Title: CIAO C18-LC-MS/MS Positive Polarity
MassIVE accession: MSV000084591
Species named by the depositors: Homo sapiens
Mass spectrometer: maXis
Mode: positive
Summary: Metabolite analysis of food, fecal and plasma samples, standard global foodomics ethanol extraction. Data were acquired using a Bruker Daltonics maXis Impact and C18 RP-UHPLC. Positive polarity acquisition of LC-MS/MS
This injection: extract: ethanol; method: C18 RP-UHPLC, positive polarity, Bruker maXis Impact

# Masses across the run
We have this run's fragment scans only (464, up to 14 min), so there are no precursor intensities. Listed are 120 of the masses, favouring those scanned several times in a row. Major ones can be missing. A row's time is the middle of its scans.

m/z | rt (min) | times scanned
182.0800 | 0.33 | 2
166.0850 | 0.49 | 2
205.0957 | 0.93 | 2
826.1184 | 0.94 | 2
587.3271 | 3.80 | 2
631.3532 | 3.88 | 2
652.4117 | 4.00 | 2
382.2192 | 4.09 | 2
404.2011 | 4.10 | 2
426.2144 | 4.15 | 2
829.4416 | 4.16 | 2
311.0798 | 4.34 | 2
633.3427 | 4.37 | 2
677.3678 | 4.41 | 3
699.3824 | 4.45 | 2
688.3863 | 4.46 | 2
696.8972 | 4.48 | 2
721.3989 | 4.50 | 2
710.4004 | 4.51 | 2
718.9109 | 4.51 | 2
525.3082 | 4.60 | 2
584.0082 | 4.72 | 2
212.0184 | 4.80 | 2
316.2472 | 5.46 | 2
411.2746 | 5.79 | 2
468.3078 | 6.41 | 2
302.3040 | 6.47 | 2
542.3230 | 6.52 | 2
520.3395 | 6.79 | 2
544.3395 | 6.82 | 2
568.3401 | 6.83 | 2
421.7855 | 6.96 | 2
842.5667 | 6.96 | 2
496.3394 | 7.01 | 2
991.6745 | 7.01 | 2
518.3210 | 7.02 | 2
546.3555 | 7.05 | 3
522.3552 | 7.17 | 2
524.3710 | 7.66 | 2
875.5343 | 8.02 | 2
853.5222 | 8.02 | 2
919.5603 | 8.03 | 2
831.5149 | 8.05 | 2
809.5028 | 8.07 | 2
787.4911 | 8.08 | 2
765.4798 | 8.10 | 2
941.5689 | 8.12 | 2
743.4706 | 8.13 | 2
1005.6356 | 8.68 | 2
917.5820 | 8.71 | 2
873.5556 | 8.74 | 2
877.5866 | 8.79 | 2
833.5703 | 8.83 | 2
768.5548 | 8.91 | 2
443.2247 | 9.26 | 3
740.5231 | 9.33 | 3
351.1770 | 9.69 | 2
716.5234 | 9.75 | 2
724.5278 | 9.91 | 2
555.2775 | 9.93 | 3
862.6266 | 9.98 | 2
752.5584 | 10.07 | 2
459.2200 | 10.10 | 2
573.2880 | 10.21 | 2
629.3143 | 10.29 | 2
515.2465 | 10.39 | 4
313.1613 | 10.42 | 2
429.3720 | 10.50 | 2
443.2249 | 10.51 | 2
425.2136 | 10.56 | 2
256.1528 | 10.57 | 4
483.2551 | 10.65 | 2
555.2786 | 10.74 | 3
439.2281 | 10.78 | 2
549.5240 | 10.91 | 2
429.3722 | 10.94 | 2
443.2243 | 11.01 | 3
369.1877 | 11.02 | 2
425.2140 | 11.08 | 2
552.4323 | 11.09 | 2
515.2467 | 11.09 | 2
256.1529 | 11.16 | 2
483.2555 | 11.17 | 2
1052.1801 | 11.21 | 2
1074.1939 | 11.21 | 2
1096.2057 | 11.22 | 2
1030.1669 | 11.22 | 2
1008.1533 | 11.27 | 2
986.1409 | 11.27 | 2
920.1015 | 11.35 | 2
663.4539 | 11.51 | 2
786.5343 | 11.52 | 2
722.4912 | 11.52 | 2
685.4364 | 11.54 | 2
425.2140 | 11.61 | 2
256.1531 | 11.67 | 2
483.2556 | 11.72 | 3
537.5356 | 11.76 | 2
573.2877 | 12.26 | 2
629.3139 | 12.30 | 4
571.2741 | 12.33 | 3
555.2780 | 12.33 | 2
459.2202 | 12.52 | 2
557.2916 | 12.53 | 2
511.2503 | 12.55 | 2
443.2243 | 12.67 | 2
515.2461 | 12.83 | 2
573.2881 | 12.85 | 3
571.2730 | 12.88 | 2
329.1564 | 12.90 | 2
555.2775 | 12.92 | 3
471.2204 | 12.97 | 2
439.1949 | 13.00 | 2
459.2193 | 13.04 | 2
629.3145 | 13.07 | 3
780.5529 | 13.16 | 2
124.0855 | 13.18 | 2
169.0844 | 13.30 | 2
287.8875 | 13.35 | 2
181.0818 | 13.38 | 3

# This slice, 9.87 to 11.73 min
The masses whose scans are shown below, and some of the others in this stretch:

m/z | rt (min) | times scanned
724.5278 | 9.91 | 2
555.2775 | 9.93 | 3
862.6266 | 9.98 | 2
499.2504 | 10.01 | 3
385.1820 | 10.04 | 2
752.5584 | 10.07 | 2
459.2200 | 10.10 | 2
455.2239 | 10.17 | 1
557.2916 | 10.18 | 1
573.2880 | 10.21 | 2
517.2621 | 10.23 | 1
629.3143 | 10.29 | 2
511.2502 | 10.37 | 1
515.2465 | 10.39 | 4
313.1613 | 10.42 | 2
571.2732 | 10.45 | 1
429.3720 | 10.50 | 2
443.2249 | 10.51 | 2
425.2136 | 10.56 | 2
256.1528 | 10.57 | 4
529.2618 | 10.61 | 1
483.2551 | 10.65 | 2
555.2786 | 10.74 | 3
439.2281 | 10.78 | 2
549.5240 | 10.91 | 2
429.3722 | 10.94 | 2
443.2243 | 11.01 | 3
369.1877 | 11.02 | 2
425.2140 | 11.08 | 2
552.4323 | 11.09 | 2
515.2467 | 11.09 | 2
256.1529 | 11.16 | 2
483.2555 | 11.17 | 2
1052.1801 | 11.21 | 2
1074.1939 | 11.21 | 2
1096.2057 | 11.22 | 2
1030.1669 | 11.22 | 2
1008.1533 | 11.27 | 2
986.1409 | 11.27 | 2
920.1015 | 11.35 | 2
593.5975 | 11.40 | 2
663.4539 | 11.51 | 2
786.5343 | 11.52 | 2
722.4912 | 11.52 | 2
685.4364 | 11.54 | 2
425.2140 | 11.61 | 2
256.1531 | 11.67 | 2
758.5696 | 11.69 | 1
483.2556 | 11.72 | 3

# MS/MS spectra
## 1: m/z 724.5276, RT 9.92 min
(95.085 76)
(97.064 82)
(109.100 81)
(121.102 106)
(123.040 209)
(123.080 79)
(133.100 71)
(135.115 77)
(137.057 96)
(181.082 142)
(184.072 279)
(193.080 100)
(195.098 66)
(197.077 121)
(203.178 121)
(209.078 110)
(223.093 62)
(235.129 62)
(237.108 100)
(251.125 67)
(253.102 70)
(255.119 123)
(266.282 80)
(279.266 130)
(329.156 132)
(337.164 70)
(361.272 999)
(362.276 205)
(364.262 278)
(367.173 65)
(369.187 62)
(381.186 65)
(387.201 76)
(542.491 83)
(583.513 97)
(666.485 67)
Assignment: Composition C41H75NO7P+; not identified further. (p = 0.99).
Assigned peaks: 583.513 = C36H72O3P+ (loss of C5H3NO4); 364.262 = C25H34NO+; 361.272 = C23H37O3+; 279.266 = C19H35O+; 266.282 = C18H36N+; 251.125 = C14H19O4+; 235.129 = C14H19O3+; 223.093 = C12H15O4+; 203.178 = C15H23+; 184.072 = C5H15NO4P+; 135.115 = C10H15+; 133.100 = C10H13+; 109.100 = C8H13+; 97.064 = C6H9O+; 95.085 = C7H11+

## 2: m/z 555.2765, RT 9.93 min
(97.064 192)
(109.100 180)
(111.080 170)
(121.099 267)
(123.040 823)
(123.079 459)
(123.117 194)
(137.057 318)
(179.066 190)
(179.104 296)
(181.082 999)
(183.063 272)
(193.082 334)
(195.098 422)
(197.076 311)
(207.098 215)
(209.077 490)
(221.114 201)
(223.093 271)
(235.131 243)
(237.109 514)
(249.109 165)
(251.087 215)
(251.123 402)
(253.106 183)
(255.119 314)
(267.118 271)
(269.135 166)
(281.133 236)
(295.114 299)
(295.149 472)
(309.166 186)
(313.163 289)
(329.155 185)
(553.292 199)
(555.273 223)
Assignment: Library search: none. Ranked ion formulas (unconfirmed): C26H44NaO11+ 0.16. Small ions: 123.117 C9H15+, 111.080 C7H11O+, 109.100 C8H13+, 97.064 C6H9O+.

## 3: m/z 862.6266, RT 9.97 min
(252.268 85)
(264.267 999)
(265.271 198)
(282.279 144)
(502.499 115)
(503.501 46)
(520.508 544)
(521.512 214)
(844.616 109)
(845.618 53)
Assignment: Hex2Cer 18:1;O2/16:0, C46H87NO13, [M+H]+ (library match).
Assigned peaks: 264.267 = C18H34N+; 252.268 = C17H34N+

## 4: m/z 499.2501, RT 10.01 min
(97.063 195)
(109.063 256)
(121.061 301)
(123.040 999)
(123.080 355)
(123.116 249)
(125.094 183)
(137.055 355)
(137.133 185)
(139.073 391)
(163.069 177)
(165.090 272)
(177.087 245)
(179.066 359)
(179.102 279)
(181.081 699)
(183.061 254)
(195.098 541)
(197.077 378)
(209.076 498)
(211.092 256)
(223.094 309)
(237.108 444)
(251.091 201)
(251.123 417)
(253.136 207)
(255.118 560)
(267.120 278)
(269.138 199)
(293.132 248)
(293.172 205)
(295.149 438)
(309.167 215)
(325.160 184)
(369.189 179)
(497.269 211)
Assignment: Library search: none. Ranked ion formulas (unconfirmed): C23H40NaO10+ 0.15. Small ions: 165.090 C10H13O2+, 123.116 C9H15+.

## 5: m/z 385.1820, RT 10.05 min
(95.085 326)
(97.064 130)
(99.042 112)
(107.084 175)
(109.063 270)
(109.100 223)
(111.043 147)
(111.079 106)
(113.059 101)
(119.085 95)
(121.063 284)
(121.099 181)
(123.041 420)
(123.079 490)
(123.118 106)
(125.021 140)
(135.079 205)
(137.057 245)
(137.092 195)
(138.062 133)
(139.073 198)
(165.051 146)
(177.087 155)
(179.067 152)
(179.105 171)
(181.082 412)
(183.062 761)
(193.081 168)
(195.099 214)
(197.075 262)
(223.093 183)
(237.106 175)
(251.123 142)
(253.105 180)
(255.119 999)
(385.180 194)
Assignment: Best ion formula, uncertain: C26H25O3+. Possibly formed in the source. Much of the strong signal is not assigned to this ion.

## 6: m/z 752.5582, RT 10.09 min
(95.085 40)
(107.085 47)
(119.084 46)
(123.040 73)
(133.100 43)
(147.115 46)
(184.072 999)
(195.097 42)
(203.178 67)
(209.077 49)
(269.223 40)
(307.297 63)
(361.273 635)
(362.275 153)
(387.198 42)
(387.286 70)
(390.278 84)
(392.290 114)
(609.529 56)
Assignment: Composition C43H79NO7P+; not identified further. (p = 0.99). Class: Glycerophospholipids.
Assigned peaks: 609.529 = C38H74O3P+ (loss of C5H5NO4); 387.286 = C25H39O3+; 307.297 = C21H39O+; 269.223 = C20H29+; 203.178 = C15H23+; 184.072 = C5H15NO4P+; 147.115 = C11H15+; 133.100 = C10H13+; 119.084 = C9H11+; 107.085 = C8H11+; 95.085 = C7H11+

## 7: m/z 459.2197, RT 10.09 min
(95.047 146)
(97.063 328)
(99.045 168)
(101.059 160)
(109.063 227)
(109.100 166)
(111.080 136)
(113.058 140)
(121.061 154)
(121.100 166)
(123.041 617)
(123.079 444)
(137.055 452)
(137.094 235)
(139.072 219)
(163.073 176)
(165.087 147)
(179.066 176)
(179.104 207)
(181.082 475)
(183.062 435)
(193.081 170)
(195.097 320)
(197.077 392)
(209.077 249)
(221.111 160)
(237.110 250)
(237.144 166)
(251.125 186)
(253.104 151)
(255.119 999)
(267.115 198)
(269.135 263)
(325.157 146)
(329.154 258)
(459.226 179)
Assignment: Best ion formula, uncertain: C20H36NaO10+. Another ion of the same compound would help confirm this. (p = 0.81).
Assigned peaks: 253.104 = C11H18NaO5+; 237.144 = C12H22NaO3+; 221.111 = C11H18NaO3+; 193.081 = C9H14NaO3+; 183.062 = C9H11O4+; 179.066 = C8H12NaO3+; 165.087 = C8H14NaO2+; 163.073 = C10H11O2+; 139.072 = C6H12NaO2+; 137.094 = C9H13O+; 121.100 = C9H13+; 121.061 = C6H10NaO+; 113.058 = C6H9O2+; 111.080 = C7H11O+; 109.100 = C8H13+; 109.063 = C7H9O+; 101.059 = C5H9O2+; 97.063 = C6H9O+; 95.047 = C6H7O+

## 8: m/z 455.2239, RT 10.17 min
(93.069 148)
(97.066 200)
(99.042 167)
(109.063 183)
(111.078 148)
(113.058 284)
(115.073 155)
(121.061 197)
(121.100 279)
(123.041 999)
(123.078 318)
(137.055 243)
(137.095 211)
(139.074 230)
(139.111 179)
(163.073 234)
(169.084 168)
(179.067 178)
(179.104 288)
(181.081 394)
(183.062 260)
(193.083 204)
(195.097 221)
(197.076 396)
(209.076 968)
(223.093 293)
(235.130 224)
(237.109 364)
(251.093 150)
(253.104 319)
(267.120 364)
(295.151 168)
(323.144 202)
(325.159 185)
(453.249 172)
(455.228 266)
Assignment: Likely formula C21H36O9 ([M+Na]+, ion C21H36NaO9+). A better scan would help confirm this. (p = 0.83).
Assigned peaks: 325.159 = C15H26NaO6+ (loss of C6H10O3); 323.144 = C15H24NaO6+ (loss of C6H12O3); 295.151 = C16H23O5+; 253.104 = C13H17O5+; 179.104 = C9H16NaO2+; 179.067 = C10H11O3+; 169.084 = C9H13O3+; 163.073 = C10H11O2+; 139.111 = C9H15O+; 139.074 = C8H11O2+; 137.095 = C9H13O+; 121.100 = C9H13+; 121.061 = C6H10NaO+; 115.073 = C6H11O2+; 113.058 = C6H9O2+; 111.078 = C5H12NaO+; 109.063 = C7H9O+; 99.042 = C5H7O2+; 93.069 = C7H9+

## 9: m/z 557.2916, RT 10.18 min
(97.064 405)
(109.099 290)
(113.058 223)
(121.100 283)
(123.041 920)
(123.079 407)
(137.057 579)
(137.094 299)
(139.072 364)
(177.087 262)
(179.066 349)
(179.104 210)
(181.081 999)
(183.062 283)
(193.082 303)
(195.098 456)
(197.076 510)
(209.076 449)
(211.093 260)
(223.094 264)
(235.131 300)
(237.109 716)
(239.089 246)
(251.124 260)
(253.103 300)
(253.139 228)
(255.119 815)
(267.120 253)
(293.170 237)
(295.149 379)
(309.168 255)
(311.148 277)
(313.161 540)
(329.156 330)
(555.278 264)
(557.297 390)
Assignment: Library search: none. Ranked ion formulas (unconfirmed): C26H46NaO11+ 0.14. Small ions: 121.100 C9H13+.

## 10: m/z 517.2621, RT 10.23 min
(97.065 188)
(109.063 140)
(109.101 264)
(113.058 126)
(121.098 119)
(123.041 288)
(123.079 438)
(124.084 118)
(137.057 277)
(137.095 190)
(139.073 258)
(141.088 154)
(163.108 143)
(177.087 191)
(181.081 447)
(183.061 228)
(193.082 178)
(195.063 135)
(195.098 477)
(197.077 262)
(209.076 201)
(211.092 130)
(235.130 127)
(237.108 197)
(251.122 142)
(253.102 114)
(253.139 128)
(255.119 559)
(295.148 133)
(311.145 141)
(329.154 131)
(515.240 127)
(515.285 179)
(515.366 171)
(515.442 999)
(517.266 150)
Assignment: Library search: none. No confident formula. Small ions: 109.101 C8H13+, 97.065 C6H9O+.

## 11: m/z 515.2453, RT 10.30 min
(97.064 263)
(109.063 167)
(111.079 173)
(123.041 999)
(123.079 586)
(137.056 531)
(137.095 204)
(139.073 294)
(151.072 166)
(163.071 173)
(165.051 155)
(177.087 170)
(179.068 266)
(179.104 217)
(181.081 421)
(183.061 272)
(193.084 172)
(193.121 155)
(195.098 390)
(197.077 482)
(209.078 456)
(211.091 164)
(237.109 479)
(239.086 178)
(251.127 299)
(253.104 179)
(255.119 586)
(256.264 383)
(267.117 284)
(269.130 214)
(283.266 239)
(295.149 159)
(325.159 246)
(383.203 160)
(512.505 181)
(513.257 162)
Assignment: Best ion formula, uncertain: C21H35N6O9+. The call may need more than this one scan. (p = 0.71).
Assigned peaks: 193.121 = C12H17O2+; 193.084 = C11H13O3+; 179.068 = C10H11O3+; 177.087 = C7H9N6+; 163.071 = C6H7N6+; 139.073 = C6H9N3O+•; 137.095 = C9H13O+; 111.079 = C7H11O+; 109.063 = C7H9O+; 97.064 = C6H9O+

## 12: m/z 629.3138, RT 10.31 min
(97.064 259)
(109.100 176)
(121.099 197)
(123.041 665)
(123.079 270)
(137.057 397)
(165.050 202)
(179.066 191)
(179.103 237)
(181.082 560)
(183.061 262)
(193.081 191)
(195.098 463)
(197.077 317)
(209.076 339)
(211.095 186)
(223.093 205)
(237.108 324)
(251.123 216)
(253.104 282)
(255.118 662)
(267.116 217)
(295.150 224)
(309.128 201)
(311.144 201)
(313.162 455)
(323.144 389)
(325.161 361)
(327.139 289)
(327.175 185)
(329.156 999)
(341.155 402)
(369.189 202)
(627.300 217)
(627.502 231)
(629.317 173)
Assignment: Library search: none. Ranked ion formulas (unconfirmed): C29H50NaO13+ 0.12. Small ions: 109.100 C8H13+.

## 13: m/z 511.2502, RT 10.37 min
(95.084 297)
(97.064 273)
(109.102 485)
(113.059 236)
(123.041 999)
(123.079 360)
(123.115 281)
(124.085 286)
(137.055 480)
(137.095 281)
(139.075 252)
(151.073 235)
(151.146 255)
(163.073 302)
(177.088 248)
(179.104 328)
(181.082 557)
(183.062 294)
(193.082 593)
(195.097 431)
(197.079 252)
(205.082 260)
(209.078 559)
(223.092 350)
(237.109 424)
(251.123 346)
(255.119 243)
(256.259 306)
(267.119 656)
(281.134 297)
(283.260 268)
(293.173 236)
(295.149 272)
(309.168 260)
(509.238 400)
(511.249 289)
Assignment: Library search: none. No confident formula. Small ions: 137.095 C9H13O+.

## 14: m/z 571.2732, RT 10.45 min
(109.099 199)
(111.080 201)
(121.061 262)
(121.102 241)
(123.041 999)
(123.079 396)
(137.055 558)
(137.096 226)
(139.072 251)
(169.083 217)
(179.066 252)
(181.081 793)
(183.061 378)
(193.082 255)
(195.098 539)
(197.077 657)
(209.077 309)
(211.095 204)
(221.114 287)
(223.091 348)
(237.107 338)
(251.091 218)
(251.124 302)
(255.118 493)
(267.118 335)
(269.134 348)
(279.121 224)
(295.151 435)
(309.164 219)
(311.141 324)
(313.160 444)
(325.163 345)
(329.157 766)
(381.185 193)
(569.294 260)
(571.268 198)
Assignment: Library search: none. Ranked ion formulas (unconfirmed): C26H44NaO12+ 0.09. Small ions: 137.096 C9H13O+, 111.080 C7H11O+.

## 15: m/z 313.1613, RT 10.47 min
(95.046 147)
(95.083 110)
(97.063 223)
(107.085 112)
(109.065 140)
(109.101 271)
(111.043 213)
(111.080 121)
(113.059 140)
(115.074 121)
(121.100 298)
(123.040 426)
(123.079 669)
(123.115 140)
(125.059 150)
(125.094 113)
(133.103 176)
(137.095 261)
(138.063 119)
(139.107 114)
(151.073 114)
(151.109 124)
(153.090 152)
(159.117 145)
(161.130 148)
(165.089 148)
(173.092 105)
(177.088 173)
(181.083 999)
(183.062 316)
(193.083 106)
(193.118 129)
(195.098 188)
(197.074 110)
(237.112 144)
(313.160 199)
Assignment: Best ion formula, uncertain: C14H26NaO6+. Another ion of the same compound would help confirm this. (p = 0.64).
Assigned peaks: 313.160 = precursor; 193.118 = C10H18NaO2+ (loss of C4H8O4); 183.062 = C7H12NaO4+ (loss of C7H14O2); 177.088 = C11H13O2+; 165.089 = C10H13O2+; 161.130 = C12H17+; 153.090 = C9H13O2+; 151.109 = C8H16NaO+ (loss of C6H10O5); 151.073 = C9H11O2+; 139.107 = C7H16NaO+ (loss of C7H10O5); 137.095 = C9H13O+; 125.094 = C8H13O+ (loss of C6H13NaO5); 125.059 = C7H9O2+; 123.115 = C9H15+ (loss of C5H11NaO6); 121.100 = C9H13+; 115.074 = C6H11O2+ (loss of C8H15NaO4); 113.059 = C6H9O2+; 111.080 = C7H11O+; 111.043 = C6H7O2+; 109.101 = C8H13+; 109.065 = C7H9O+; 107.085 = C8H11+; 97.063 = C6H9O+; 95.046 = C4H8NaO+

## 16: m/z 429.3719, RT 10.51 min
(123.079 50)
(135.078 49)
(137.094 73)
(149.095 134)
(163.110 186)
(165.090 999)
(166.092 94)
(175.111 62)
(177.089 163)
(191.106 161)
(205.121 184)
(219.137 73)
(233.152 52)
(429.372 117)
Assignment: Composition C29H49O2+; not identified further. (p = 0.99). Class: Prenol lipids.
Assigned peaks: 429.372 = precursor; 233.152 = C15H21O2+ (loss of C14H28); 205.121 = C13H17O2+; 191.106 = C12H15O2+; 177.089 = C11H13O2+; 175.111 = C12H15O+; 165.090 = C10H13O2+; 163.110 = C11H15O+; 149.095 = C10H13O+; 137.094 = C9H13O+; 135.078 = C9H11O+
Chance of each structure: Cc1c(C)c2c(c(C)c1O)C=CC(C)(CCCC(C)CCCC(C)CCCC(C)C)O2 as [M+H]+ 0.12; Tocopherylquinone, CC1=C(C)C(=O)C(CCC(C)(O)CCCC(C)CCCC(C)CCCC(C)C)=C(C)C1=O as [M+H-H2O]+ 0.09; Cc1c(C)c2c(c(C)c1O)CCC(C)(CCCC(C)CCCC(C)CCCC(C)(C)O)O2 as [M+H-H2O]+ 0.04; 13-hydroxy-alpha-tocopherol, Cc1c(C)c2c(c(C)c1O)CCC(C)(CCCC(C)CCCC(C)CCCC(C)CO)O2 as [M+H-H2O]+ 0.03; something else 0.72

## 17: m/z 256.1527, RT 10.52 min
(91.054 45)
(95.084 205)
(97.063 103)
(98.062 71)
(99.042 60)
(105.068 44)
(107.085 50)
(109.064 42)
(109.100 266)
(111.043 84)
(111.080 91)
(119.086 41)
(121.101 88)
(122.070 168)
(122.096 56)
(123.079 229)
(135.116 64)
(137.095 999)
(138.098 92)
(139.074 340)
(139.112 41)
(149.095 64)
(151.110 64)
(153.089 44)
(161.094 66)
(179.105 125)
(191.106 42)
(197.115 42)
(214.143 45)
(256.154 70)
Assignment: Composition C13H22NO4+; not identified further. (p = 0.97).
Assigned peaks: 256.154 = precursor; 197.115 = C11H17O3+ (loss of C2H5NO); 191.106 = C12H15O2+; 179.105 = C11H15O2+ (loss of C2H7NO2); 161.094 = C11H13O+; 153.089 = C9H13O2+ (loss of C4H9NO2); 151.110 = C10H15O+ (loss of C3H7NO3); 149.095 = C10H13O+ (loss of C3H9NO3); 139.074 = C8H11O2+ (loss of C5H11NO2); 137.095 = C9H13O+ (loss of C4H9NO3); 135.116 = C10H15+ (loss of C3H7NO4); 122.096 = C8H12N+ (loss of C5H10O4); 121.101 = C9H13+ (loss of C4H9NO4); 111.080 = C7H11O+ (loss of C6H11NO3); 111.043 = C6H7O2+ (loss of C7H15NO2); 109.100 = C8H13+ (loss of C5H9NO4); 109.064 = C7H9O+ (loss of C6H13NO3); 107.085 = C8H11+ (loss of C5H11NO4); 97.063 = C6H9O+ (loss of C7H13NO3); 95.084 = C7H11+ (loss of C6H11NO4); 91.054 = C7H7+ (loss of C6H15NO4)

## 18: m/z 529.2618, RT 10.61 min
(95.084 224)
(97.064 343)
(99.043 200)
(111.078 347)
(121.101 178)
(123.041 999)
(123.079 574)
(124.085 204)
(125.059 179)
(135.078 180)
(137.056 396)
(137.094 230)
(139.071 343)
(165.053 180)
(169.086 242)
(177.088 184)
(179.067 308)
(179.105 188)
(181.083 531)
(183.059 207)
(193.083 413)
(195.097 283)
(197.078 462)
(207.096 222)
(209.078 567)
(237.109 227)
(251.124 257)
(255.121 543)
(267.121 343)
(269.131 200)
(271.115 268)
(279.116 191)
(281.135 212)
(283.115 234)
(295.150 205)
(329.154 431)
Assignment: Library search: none. No confident formula. Small ions: 125.059 C7H9O2+, 121.101 C9H13+.

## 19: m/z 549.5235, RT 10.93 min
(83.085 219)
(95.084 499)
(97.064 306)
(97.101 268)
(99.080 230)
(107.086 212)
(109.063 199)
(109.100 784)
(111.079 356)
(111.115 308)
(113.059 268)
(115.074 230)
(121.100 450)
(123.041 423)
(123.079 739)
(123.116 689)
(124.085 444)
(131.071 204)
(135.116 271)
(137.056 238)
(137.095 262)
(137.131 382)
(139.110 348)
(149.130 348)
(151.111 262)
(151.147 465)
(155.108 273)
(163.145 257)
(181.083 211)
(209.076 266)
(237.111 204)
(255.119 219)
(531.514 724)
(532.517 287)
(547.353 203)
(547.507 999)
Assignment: Formula only (level 4): ion C36H69O3+; adduct uncertain.
Assigned peaks: 151.147 = C11H19+; 151.111 = C10H15O+; 139.110 = C9H15O+; 137.131 = C10H17+; 137.095 = C9H13O+; 135.116 = C10H15+; 123.116 = C9H15+; 121.100 = C9H13+; 115.074 = C6H11O2+; 113.059 = C6H9O2+; 111.115 = C8H15+; 111.079 = C7H11O+; 109.100 = C8H13+; 109.063 = C7H9O+; 107.086 = C8H11+; 99.080 = C6H11O+; 97.101 = C7H13+; 97.064 = C6H9O+; 95.084 = C7H11+; 83.085 = C6H11+

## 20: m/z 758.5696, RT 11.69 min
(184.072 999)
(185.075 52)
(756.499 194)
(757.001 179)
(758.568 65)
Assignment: PC 34:2, C42H80NO8P, [M+H]+; phosphatidylcholine by its class-specific fragments. Sum composition; the individual chains are not resolved.
Assigned peaks: 758.568 = precursor; 184.072 = C5H15NO4P+

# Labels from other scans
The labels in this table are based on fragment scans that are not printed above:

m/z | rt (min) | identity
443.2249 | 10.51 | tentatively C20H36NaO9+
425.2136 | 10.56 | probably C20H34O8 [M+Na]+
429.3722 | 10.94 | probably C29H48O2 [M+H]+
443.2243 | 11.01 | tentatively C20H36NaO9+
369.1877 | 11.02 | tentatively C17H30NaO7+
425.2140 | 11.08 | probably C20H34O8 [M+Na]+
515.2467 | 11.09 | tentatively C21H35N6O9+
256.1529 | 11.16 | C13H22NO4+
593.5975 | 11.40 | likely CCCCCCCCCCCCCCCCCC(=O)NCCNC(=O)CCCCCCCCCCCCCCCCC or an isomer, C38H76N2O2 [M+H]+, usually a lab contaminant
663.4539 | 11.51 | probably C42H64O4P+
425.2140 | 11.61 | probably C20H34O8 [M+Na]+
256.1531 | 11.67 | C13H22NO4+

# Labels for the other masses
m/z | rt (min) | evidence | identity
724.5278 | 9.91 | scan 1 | C41H75NO7P+
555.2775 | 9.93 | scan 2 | unassigned
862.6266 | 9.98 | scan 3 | putatively Hex2Cer 18:1;O2/16:0, C46H87NO13 [M+H]+
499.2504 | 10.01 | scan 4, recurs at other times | unassigned (perhaps background, or a peak's tail)
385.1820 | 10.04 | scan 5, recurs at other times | tentatively C26H25O3+ (the spectrum may be mixed) (perhaps background, or a peak's tail)
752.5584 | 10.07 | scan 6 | C43H79NO7P+
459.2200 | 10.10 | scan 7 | tentatively C20H36NaO10+
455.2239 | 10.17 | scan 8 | probably C21H36O9 [M+Na]+
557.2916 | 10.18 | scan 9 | unassigned
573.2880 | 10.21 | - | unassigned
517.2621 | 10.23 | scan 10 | unassigned
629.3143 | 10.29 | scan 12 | unassigned
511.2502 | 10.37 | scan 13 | unassigned
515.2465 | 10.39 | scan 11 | tentatively C21H35N6O9+
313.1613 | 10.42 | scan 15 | tentatively C14H26NaO6+
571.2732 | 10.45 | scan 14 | unassigned
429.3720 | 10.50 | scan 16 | C29H49O2+
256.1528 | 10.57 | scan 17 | C13H22NO4+
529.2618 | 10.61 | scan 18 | unassigned
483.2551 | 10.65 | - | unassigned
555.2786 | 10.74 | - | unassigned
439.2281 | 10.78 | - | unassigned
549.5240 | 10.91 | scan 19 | C36H69O3+
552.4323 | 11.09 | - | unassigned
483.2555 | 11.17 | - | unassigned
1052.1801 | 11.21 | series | likely an ethoxylated polymer, in a series 44.026 Da apart in neutral mass
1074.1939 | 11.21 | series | likely an ethoxylated polymer, in a series 44.026 Da apart in neutral mass
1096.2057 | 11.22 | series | likely an ethoxylated polymer, in a series 44.026 Da apart in neutral mass
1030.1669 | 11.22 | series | likely an ethoxylated polymer, in a series 44.026 Da apart in neutral mass
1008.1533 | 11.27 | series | likely an ethoxylated polymer, in a series 44.026 Da apart in neutral mass
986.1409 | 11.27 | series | likely an ethoxylated polymer, in a series 44.026 Da apart in neutral mass
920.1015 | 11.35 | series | likely an ethoxylated polymer, in a series 44.026 Da apart in neutral mass
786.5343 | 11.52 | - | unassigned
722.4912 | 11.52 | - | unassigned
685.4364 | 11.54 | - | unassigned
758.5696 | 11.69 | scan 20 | PC 34:2, C42H80NO8P [M+H]+
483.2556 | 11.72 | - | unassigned